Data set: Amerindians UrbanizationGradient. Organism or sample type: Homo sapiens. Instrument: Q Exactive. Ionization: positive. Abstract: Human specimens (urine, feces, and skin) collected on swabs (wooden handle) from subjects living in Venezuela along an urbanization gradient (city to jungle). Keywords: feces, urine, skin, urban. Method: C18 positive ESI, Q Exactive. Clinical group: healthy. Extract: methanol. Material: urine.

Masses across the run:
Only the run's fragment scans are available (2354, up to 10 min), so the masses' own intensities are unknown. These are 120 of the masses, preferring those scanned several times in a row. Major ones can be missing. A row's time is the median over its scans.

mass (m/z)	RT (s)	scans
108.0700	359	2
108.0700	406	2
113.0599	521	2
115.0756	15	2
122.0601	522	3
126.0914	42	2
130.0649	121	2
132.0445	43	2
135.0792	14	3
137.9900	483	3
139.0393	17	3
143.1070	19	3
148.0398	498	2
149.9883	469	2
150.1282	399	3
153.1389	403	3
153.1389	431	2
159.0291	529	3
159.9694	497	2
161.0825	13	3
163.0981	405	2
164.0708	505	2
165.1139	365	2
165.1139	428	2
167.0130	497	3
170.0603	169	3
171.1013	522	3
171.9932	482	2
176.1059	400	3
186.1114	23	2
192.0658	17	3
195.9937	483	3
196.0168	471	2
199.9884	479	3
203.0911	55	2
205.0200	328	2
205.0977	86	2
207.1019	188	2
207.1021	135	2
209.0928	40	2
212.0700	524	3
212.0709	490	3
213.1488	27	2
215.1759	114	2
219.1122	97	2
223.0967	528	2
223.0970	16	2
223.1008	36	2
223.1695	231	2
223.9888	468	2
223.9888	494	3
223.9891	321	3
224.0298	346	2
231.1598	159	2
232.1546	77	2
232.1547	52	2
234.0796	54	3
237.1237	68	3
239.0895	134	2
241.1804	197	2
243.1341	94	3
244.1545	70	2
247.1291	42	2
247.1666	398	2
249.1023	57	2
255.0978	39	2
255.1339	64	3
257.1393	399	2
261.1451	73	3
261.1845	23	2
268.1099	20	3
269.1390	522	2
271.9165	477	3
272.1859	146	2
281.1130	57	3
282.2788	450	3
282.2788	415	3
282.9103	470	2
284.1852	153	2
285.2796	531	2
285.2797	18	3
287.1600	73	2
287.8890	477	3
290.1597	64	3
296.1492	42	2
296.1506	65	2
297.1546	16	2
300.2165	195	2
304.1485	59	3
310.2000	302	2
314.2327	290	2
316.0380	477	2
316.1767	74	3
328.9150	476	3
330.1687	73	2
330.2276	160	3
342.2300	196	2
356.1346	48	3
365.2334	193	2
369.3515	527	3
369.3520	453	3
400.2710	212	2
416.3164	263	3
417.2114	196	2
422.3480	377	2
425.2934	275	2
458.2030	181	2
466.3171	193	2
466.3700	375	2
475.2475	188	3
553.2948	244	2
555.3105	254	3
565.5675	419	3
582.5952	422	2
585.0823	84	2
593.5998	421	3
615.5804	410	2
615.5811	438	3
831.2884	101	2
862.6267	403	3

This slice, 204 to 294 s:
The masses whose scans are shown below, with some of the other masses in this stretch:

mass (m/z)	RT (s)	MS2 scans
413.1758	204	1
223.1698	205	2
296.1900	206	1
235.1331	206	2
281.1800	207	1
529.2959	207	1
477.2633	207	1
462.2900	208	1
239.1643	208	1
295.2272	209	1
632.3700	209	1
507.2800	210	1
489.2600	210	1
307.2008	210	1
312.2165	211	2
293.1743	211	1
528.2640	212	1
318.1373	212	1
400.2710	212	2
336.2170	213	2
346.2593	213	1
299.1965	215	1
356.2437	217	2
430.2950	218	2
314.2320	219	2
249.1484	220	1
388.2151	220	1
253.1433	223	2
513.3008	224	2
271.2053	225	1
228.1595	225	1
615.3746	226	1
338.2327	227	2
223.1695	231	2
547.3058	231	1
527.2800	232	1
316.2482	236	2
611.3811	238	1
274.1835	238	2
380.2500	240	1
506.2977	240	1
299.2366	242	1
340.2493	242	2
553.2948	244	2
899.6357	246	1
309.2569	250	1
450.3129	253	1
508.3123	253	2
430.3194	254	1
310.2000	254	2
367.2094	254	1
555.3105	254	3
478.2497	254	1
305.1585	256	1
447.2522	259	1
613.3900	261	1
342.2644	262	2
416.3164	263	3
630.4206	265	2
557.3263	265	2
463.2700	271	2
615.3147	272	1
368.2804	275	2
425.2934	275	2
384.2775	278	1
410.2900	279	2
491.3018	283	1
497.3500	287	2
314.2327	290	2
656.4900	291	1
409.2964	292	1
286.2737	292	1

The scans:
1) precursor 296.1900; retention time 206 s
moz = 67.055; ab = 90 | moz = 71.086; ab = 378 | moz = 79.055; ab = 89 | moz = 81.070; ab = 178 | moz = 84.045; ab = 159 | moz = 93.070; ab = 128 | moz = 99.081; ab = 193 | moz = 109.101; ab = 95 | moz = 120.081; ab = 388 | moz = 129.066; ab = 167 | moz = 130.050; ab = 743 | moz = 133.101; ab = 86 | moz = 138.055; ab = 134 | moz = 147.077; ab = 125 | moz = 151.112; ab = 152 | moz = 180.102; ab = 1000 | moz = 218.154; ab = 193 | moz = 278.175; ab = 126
Small ions: 133.101 C10H13+, 120.081 C8H10N+, 109.101 C8H13+, 93.070 C7H9+, 84.045 C4H6NO+, 81.070 C6H9+, 79.055 C6H7+, 71.086 C5H11+, 67.055 C5H7+. Often a marker: 120.081 (phenylalanine immonium), 84.045 (glutamate or glutamine fragment); isomers are possible. No formula scored well. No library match.

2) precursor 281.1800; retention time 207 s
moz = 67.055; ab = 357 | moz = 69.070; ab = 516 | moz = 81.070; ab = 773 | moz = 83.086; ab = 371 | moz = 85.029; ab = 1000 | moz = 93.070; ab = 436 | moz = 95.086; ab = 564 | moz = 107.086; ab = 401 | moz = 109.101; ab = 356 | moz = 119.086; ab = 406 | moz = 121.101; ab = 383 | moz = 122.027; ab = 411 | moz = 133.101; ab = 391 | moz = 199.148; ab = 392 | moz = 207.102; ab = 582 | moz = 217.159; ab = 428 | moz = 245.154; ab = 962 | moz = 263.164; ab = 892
Small ions: 133.101 C10H13+, 121.101 C9H13+, 119.086 C9H11+, 109.101 C8H13+, 107.086 C8H11+, 95.086 C7H11+, 93.070 C7H9+, 83.086 C6H11+, 81.070 C6H9+, 69.070 C5H9+, 67.055 C5H7+. No formula scored well. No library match.

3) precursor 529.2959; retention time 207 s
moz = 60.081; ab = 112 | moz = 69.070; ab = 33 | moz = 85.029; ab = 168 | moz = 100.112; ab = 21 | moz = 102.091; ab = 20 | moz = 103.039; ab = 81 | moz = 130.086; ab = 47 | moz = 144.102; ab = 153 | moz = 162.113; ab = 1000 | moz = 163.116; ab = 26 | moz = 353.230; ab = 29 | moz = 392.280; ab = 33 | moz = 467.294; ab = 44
Small ions: 103.039 C4H7O3+, 85.029 C4H5O2+, 60.081 C3H10N+. Often a marker: 85.029 (the acylcarnitine marker); isomers are possible. Ranked ion formulas (unconfirmed): C26H45N2O7S+ 0.14. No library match.

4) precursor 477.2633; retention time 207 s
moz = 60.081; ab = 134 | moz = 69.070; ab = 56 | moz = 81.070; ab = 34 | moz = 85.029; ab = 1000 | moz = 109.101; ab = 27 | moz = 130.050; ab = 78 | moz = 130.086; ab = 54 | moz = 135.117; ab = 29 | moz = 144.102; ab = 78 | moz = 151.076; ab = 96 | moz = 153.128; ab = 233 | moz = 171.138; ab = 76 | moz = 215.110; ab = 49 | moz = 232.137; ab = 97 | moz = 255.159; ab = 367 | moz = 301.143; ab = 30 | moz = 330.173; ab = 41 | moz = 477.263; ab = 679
C22H41N2O7S+; most likely C22H40N2O7S as [M+H]+. No structure assigned.
Fragment ions:
- 60.081 C3H10N+
- 69.070 C5H9+
- 85.029 C4H5O2+
- 130.050 C5H8NO3+
- 130.086 C6H12NO2+
- 144.102 C7H14NO2+
- 151.076 C9H11O2+
- 153.128 C10H17O+
- 171.138 C10H19O2+
- 215.110 C11H19O2S+
- 232.137 C11H22NO2S+
- 255.159 C14H23O4+
- 330.173 C16H28NO4S+
- 477.263 C22H41N2O7S+ precursor
Structure candidates for C22H40N2O7S [M+H]+, most likely first:
- CCCCCCCC(CC(=O)OC(CC(=O)[O-])C[N+](C)(C)C)SCC(NC(C)=O)C(=O)O (in silico): 0.13
- not listed: 0.87

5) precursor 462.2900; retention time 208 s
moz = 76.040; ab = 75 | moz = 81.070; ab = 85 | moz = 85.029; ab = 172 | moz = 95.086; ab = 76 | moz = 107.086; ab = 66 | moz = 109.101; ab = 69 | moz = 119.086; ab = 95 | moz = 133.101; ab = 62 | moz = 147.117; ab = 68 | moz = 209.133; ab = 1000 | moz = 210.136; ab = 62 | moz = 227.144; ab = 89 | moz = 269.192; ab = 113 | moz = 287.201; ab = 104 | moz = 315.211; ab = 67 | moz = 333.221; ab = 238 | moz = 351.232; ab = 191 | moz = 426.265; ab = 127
Small ions: 147.117 C11H15+, 133.101 C10H13+, 119.086 C9H11+, 109.101 C8H13+, 107.086 C8H11+, 95.086 C7H11+, 85.029 C4H5O2+, 81.070 C6H9+, 76.040 C2H6NO2+. No formula scored well. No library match.

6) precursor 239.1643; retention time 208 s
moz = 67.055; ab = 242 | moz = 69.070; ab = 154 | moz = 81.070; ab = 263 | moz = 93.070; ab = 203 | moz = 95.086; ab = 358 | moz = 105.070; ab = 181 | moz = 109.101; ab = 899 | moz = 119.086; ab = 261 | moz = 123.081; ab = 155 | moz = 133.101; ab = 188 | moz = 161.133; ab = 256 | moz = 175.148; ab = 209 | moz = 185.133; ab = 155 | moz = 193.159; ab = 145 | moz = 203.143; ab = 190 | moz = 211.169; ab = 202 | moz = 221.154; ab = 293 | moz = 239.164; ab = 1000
Ion formula C14H23O3+; adduct and structure open.
Fragment ions:
- 67.055 C5H7+
- 69.070 C5H9+
- 81.070 C6H9+
- 93.070 C7H9+
- 95.086 C7H11+
- 105.070 C8H9+
- 109.101 C8H13+
- 119.086 C9H11+
- 123.081 C8H11O+
- 133.101 C10H13+
- 161.133 C12H17+
- 175.148 C13H19+
- 185.133 C14H17+
- 193.159 C13H21O+
- 203.143 C14H19O+
- 211.169 C13H23O2+
- 221.154 C14H21O2+
- 239.164 C14H23O3+ precursor

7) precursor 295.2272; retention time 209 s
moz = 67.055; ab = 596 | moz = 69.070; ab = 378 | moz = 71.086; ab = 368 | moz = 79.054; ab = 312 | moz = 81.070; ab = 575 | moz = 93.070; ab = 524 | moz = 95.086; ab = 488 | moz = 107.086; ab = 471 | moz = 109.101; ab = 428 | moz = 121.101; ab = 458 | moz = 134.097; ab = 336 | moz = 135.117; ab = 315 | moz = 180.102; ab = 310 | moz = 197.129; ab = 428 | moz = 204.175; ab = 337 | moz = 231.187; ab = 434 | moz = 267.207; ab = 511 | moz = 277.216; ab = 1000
Precursor loses H2O to 277.216. Small ions: 135.117 C10H15+, 121.101 C9H13+, 109.101 C8H13+, 107.086 C8H11+, 95.086 C7H11+, 93.070 C7H9+, 81.070 C6H9+, 79.054 C6H7+, 71.086 C5H11+, 69.070 C5H9+, 67.055 C5H7+. No formula scored well. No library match.

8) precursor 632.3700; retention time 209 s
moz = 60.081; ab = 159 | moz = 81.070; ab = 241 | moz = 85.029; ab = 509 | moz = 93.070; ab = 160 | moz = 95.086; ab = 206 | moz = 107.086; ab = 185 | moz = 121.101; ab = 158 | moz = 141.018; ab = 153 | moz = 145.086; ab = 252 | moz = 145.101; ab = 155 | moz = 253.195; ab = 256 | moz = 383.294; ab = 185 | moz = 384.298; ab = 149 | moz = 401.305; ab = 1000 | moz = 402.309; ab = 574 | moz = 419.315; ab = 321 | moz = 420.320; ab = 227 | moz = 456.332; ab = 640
Best ion formula, uncertain: C32H55O12+. What was isolated is the M+1 isotope of that ion.

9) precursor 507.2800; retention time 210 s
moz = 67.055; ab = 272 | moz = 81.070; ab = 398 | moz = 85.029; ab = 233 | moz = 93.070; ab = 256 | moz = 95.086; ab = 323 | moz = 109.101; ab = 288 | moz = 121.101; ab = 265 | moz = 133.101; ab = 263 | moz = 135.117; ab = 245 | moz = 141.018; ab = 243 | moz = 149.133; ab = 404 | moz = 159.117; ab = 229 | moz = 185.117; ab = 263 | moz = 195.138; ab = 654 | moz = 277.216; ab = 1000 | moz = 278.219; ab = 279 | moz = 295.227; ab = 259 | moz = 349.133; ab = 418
Best ion formula, uncertain: C24H43O11+.
Fragment ions:
- 67.055 C5H7+
- 81.070 C6H9+
- 85.029 C4H5O2+
- 93.070 C7H9+
- 95.086 C7H11+
- 109.101 C8H13+
- 121.101 C9H13+
- 133.101 C10H13+
- 135.117 C10H15+
- 141.018 C6H5O4+
- 149.133 C11H17+
- 159.117 C12H15+
- 185.117 C10H17O3+
- 195.138 C12H19O2+
- 277.216 C18H29O2+
- 295.227 C18H31O3+

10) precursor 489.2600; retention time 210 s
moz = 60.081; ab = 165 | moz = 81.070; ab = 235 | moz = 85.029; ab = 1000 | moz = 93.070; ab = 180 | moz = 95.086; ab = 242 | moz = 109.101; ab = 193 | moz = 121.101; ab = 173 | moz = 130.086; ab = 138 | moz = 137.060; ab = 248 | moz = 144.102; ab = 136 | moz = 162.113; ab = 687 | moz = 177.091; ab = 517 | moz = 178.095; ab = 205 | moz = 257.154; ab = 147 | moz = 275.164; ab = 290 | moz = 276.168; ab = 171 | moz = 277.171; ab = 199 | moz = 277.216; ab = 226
Small ions: 121.101 C9H13+, 109.101 C8H13+, 95.086 C7H11+, 93.070 C7H9+, 85.029 C4H5O2+, 81.070 C6H9+, 60.081 C3H10N+. Often a marker: 85.029 (the acylcarnitine marker); isomers are possible. Ranked ion formulas (unconfirmed): C26H37N2O7+ 0.23. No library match.

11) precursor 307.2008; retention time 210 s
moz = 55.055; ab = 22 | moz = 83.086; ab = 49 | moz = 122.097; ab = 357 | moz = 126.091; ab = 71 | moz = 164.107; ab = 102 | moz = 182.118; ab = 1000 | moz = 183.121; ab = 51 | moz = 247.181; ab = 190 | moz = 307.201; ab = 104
Best ion formula, uncertain: C17H27N2O3+.
Fragment ions:
- 83.086 C6H11+
- 122.097 C8H12N+
- 126.091 C7H12NO+
- 164.107 C10H14NO+
- 182.118 C10H16NO2+
- 247.181 C15H23N2O+
- 307.201 C17H27N2O3+ precursor

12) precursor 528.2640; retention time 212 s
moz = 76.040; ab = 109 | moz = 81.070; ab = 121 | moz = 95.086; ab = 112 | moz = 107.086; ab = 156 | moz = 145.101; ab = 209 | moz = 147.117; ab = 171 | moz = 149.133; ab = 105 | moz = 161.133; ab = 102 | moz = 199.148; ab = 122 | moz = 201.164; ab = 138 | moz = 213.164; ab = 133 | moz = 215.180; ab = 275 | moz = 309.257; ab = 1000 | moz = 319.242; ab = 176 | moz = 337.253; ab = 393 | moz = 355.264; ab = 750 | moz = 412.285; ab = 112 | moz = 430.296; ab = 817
C26H42NO8S+; most likely C26H41NO8S as [M+H]+. No structure assigned. Likely class: Steroids and steroid derivatives.
Fragment ions:
- 76.040 C2H6NO2+
- 81.070 C6H9+
- 95.086 C7H11+
- 107.086 C8H11+
- 145.101 C11H13+
- 147.117 C11H15+
- 149.133 C11H17+
- 161.133 C12H17+
- 199.148 C15H19+
- 201.164 C15H21+
- 213.164 C16H21+
- 215.180 C16H23+
- 309.257 C23H33+
- 319.242 C24H31+
- 337.253 C24H33O+
- 355.264 C24H35O2+
- 430.296 C26H40NO4+
Structure candidates for C26H41NO8S [M+H]+, most likely first:
- CC(CCC(=O)NCC(=O)O)C1CCC2C3CCC4CC(OS(=O)(=O)O)CCC4(C)C3CC(=O)C12C (in silico): 0.12
- not listed: 0.88

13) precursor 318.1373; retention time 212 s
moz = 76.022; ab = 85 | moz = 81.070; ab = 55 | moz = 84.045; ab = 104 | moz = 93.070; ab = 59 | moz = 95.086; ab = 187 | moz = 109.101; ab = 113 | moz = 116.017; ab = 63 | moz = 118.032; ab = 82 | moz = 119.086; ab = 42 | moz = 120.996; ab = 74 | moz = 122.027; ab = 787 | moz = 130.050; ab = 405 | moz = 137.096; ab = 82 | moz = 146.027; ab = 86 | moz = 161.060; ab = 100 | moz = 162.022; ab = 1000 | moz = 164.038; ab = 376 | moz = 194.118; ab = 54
Best ion formula, uncertain: C14H24NO5S+.
Fragment ions:
- 76.022 C2H6NS+
- 81.070 C6H9+
- 84.045 C4H6NO+
- 93.070 C7H9+
- 95.086 C7H11+
- 109.101 C8H13+
- 116.017 C4H6NOS+
- 118.032 C4H8NOS+
- 119.086 C9H11+
- 120.996 C3H5O3S+
- 122.027 C3H8NO2S+
- 130.050 C5H8NO3+
- 137.096 C9H13O+
- 146.027 C5H8NO2S+
- 161.060 C10H9O2+
- 162.022 C5H8NO3S+
- 164.038 C5H10NO3S+
- 194.118 C11H16NO2+

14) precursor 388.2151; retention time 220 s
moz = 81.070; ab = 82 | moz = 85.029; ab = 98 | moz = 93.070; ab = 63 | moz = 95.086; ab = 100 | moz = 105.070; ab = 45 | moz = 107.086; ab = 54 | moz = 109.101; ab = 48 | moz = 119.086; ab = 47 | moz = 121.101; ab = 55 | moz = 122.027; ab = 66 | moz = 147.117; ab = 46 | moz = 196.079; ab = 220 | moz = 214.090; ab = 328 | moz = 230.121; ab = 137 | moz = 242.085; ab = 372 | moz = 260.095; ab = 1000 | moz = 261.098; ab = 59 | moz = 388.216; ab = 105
Ranked ion formulas (unconfirmed): C19H34NO5S+ 0.75. If right, neutral C19H33NO5S, [M+H]+. Assuming C19H34NO5S+: fragments: 260.095 C11H18NO4S+, 242.085 C11H16NO3S+, 230.121 C11H20NO2S+, 214.090 C10H16NO2S+, 196.079 C10H14NOS+, 147.117 C11H15+, 122.027 C3H8NO2S+, 121.101 C9H13+, 119.086 C9H11+, 109.101 C8H13+, 107.086 C8H11+, 105.070 C8H9+, 95.086 C7H11+, 93.070 C7H9+, 85.029 C4H5O2+, 81.070 C6H9+. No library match.

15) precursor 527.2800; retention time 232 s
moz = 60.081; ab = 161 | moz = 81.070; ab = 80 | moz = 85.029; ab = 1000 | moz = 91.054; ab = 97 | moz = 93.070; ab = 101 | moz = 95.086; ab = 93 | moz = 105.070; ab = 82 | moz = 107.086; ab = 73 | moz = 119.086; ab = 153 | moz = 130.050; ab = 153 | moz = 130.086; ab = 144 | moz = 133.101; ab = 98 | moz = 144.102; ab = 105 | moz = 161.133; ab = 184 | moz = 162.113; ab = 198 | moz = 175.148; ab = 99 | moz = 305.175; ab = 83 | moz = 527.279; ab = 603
Small ions: 161.133 C12H17+, 133.101 C10H13+, 130.050 C5H8NO3+, 119.086 C9H11+, 107.086 C8H11+, 105.070 C8H9+, 95.086 C7H11+, 93.070 C7H9+, 91.054 C7H7+, 85.029 C4H5O2+, 81.070 C6H9+, 60.081 C3H10N+. Often a marker: 85.029 (the acylcarnitine marker); isomers are possible. Ranked ion formulas (unconfirmed): C26H43N2O7S+ 0.10. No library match.

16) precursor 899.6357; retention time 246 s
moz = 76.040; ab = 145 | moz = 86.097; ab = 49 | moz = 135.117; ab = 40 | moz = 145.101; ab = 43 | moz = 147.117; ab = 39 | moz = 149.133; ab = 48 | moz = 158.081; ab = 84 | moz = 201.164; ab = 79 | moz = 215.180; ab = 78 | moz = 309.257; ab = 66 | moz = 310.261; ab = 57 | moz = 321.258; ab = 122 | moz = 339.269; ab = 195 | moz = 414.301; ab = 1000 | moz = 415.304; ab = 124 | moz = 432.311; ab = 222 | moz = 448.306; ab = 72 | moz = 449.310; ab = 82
Ion formula C52H87N2O10+; adduct and structure open. This scan alone may not settle the call.
Fragment ions:
- 76.040 C2H6NO2+
- 86.097 C5H12N+
- 145.101 C11H13+
- 149.133 C11H17+
- 158.081 C7H12NO3+
- 201.164 C15H21+
- 215.180 C16H23+
- 309.257 C23H33+
- 321.258 C24H33+
- 339.269 C24H35O+
- 414.301 C26H40NO3+
- 432.311 C26H42NO4+
- 448.306 C26H42NO5+
- 449.310 C23H45O8+

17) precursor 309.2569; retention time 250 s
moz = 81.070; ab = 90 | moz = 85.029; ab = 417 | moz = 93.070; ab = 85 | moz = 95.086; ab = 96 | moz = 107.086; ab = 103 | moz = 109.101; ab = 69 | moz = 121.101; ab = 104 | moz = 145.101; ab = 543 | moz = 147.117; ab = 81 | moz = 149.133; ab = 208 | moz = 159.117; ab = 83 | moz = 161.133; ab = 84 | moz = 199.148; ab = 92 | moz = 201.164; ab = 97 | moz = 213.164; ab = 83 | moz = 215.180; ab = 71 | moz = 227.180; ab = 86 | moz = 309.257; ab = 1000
Best ion formula, uncertain: C23H33+. The call may need more than this one scan.
Fragment ions:
- 81.070 C6H9+
- 93.070 C7H9+
- 95.086 C7H11+
- 107.086 C8H11+
- 109.101 C8H13+
- 121.101 C9H13+
- 145.101 C11H13+
- 147.117 C11H15+
- 149.133 C11H17+
- 159.117 C12H15+
- 161.133 C12H17+
- 199.148 C15H19+
- 201.164 C15H21+
- 213.164 C16H21+
- 215.180 C16H23+
- 227.180 C17H23+
- 309.257 C23H33+ precursor

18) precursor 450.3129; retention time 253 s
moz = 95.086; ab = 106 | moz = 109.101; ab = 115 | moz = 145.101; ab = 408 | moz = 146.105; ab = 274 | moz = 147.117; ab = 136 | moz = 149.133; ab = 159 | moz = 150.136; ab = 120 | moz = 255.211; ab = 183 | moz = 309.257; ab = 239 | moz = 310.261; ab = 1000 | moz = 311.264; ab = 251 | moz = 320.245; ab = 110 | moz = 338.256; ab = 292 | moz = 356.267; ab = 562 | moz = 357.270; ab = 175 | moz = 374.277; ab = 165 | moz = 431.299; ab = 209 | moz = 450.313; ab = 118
Best ion formula, uncertain: C26H42NO5+. What was isolated is the M+2 isotope of that ion.

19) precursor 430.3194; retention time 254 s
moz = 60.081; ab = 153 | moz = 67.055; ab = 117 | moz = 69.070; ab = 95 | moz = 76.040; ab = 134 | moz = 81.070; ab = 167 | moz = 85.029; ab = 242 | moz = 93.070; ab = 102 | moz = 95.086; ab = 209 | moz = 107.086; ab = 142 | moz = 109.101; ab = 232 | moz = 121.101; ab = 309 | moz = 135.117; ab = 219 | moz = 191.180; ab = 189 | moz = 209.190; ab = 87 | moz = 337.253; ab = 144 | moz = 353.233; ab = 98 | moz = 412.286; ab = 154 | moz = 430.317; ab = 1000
C23H44NO6+; most likely C23H43NO6 as [M+H]+. No structure assigned. Likely class: Fatty Acyls.
Fragment ions:
- 60.081 C3H10N+
- 67.055 C5H7+
- 69.070 C5H9+
- 76.040 C2H6NO2+
- 81.070 C6H9+
- 85.029 C4H5O2+
- 93.070 C7H9+
- 95.086 C7H11+
- 107.086 C8H11+
- 109.101 C8H13+
- 121.101 C9H13+
- 135.117 C10H15+
- 191.180 C14H23+
- 209.190 C14H25O+
- 353.233 C20H33O5+
- 430.317 C23H44NO6+ precursor

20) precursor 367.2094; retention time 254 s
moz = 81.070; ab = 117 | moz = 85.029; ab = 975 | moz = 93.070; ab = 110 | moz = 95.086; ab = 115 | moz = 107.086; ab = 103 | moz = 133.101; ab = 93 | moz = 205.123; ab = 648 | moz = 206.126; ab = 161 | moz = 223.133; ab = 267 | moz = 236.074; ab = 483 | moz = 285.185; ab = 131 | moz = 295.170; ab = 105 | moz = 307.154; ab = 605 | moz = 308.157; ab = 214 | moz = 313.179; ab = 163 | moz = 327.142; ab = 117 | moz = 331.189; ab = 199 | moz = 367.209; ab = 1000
Precursor loses 2 H2O to 331.189, 3 H2O to 313.179. Small ions: 133.101 C10H13+, 107.086 C8H11+, 95.086 C7H11+, 93.070 C7H9+, 85.029 C4H5O2+, 81.070 C6H9+. No formula scored well. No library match.

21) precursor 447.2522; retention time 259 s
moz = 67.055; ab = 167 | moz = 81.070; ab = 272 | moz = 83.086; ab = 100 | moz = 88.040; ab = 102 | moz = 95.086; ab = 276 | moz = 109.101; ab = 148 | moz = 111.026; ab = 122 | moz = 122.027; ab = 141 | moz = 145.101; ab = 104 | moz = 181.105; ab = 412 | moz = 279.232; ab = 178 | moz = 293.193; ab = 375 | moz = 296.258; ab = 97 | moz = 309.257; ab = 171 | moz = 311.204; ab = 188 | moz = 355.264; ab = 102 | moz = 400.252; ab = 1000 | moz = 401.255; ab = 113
C21H39N2O6S+; most likely C21H38N2O6S as [M+H]+. No structure assigned.
Fragment ions:
- 67.055 C5H7+
- 81.070 C6H9+
- 83.086 C6H11+
- 88.040 C3H6NO2+
- 95.086 C7H11+
- 109.101 C8H13+
- 111.026 C6H7S+
- 122.027 C3H8NO2S+
- 145.101 C11H13+
- 181.105 C11H17S+
- 279.232 C18H31O2+
- 293.193 C18H29OS+
- 296.258 C18H34NO2+
- 311.204 C18H31O2S+
Structure candidates for C21H38N2O6S [M+H]+, most likely first:
- 10-cys-9-nitro-octadecenoic acid, CCCCCCC=CC(SCC(N)C(=O)O)C(CCCCCCCC(=O)O)[N+](=O)[O-]: 0.15
- 12-cys-9-nitro-octadecenoic acid, CCCCCCC(CC=C(CCCCCCCC(=O)O)[N+](=O)[O-])SCC(N)C(=O)O: 0.09
- 9-Cys-12-nitro-octadecenoic acid, CCCCCCC(=CCC(CCCCCCCC(=O)O)SCC(N)C(=O)O)[N+](=O)[O-]: 0.07
- 11-cys-12-nitro-octadecenoic acid, CCCCCCC(C(C=CCCCCCCCC(=O)O)SCC(N)C(=O)O)[N+](=O)[O-]: 0.05
- not listed: 0.64

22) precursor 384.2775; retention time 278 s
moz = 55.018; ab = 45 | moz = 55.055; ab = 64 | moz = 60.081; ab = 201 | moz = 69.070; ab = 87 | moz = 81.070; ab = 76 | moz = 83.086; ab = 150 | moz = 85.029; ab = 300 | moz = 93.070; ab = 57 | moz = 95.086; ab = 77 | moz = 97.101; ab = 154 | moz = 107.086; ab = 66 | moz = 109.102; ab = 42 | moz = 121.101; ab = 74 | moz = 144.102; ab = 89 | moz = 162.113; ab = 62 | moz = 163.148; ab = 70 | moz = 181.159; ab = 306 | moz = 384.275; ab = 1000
Best ion formula, uncertain: C21H38NO5+.
Fragment ions:
- 55.018 C3H3O+
- 55.055 C4H7+
- 60.081 C3H10N+
- 69.070 C5H9+
- 81.070 C6H9+
- 83.086 C6H11+
- 85.029 C4H5O2+
- 93.070 C7H9+
- 95.086 C7H11+
- 97.101 C7H13+
- 107.086 C8H11+
- 109.102 C8H13+
- 121.101 C9H13+
- 144.102 C7H14NO2+
- 162.113 C7H16NO3+
- 163.148 C12H19+
- 181.159 C12H21O+
- 384.275 C21H38NO5+ precursor

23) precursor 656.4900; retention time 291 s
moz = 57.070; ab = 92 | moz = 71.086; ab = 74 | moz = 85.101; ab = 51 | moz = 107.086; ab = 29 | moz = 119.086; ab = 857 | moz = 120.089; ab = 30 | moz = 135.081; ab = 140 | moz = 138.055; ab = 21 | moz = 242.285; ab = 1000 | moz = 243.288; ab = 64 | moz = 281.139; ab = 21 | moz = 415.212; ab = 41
Ranked ion formulas (unconfirmed): C40H66NO6+ 0.67. Assuming C40H66NO6+: assigned product ions: 415.212 C24H31O6+, 242.285 C16H36N+, 135.081 C9H11O+, 119.086 C9H11+, 85.101 C6H13+, 71.086 C5H11+, 57.070 C4H9+. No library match.

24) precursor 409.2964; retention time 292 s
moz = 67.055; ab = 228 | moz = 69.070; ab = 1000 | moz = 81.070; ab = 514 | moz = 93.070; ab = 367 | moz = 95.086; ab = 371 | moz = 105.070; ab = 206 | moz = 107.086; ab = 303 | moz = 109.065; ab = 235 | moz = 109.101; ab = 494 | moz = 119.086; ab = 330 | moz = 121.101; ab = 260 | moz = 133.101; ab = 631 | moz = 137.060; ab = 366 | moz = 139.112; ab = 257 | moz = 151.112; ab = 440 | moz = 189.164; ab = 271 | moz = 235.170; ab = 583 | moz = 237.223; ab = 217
Best ion formula, uncertain: C24H41O5+.
Fragment ions:
- 67.055 C5H7+
- 69.070 C5H9+
- 81.070 C6H9+
- 93.070 C7H9+
- 95.086 C7H11+
- 105.070 C8H9+
- 107.086 C8H11+
- 109.065 C7H9O+
- 109.101 C8H13+
- 119.086 C9H11+
- 121.101 C9H13+
- 133.101 C10H13+
- 137.060 C8H9O2+
- 139.112 C9H15O+
- 151.112 C10H15O+
- 189.164 C14H21+
- 235.170 C15H23O2+
- 237.223 C16H29O+

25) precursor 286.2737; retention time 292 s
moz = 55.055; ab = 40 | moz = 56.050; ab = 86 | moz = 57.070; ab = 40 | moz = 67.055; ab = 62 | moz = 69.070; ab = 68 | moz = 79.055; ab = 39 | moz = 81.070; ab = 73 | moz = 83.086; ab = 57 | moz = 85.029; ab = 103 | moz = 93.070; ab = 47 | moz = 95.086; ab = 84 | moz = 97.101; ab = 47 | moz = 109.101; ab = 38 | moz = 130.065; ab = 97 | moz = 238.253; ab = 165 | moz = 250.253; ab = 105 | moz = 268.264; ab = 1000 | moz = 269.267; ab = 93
C17H36NO2+; most likely C17H35NO2 as [M+H]+. No structure assigned. Likely class: Organooxygen compounds.
Fragment ions:
- 56.050 C3H6N+
- 67.055 C5H7+
- 69.070 C5H9+
- 81.070 C6H9+
- 83.086 C6H11+
- 85.029 C4H5O2+
- 93.070 C7H9+
- 95.086 C7H11+
- 97.101 C7H13+
- 238.253 C16H32N+
- 250.253 C17H32N+
- 268.264 C17H34NO+

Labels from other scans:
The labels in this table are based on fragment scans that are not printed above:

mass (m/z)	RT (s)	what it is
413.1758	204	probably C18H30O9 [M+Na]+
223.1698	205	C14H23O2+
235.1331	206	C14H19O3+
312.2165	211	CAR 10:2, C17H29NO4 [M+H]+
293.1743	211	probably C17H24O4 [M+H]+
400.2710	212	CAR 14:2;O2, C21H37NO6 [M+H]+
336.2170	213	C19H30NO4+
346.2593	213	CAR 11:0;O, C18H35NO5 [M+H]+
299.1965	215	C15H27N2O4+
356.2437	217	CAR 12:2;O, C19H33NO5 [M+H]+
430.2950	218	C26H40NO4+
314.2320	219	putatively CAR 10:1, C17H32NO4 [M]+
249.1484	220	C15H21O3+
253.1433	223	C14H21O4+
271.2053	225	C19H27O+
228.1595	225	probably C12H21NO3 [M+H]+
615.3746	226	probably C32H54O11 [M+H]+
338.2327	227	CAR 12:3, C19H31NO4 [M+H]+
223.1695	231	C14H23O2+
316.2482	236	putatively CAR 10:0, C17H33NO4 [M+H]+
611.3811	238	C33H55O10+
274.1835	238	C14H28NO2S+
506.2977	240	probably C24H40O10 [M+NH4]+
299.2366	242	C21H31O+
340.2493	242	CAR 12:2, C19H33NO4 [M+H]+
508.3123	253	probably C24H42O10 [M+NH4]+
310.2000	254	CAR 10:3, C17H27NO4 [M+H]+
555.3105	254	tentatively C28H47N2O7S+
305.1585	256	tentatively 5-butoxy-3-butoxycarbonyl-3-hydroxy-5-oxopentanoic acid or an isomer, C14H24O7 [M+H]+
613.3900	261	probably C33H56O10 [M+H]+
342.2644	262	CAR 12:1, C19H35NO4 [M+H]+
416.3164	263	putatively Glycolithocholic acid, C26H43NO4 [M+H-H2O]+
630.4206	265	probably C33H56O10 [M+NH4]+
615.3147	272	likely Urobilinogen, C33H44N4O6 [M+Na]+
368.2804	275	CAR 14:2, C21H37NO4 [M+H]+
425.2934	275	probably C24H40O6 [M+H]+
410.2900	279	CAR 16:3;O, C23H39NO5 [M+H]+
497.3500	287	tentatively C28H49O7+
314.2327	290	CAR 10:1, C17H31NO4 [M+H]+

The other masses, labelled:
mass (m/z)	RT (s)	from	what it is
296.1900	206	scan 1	not assigned
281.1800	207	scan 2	not assigned
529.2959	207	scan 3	not assigned
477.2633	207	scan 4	probably C22H40N2O7S [M+H]+
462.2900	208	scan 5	not assigned
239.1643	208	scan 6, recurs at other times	C14H23O3+ (perhaps background, or a peak's tail)
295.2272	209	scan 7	not assigned
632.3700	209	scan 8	perhaps an isotope peak of C32H55O12+
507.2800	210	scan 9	tentatively C24H43O11+
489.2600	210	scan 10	not assigned
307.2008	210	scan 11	tentatively C17H27N2O3+
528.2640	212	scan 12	probably C26H41NO8S [M+H]+
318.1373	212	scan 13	tentatively C14H24NO5S+
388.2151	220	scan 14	not assigned
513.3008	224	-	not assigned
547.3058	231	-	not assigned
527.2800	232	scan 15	not assigned
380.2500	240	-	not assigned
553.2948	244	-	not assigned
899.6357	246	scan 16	probably C52H87N2O10+
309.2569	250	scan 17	tentatively C23H33+
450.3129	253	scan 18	perhaps an isotope peak of C26H42NO5+
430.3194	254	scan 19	probably C23H43NO6 [M+H]+
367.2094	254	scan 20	not assigned
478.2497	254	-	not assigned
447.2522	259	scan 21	probably C21H38N2O6S [M+H]+
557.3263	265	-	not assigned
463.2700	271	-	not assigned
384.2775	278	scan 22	tentatively C21H38NO5+
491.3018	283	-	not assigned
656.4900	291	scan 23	not assigned
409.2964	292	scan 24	tentatively C24H41O5+
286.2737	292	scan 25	probably C17H35NO2 [M+H]+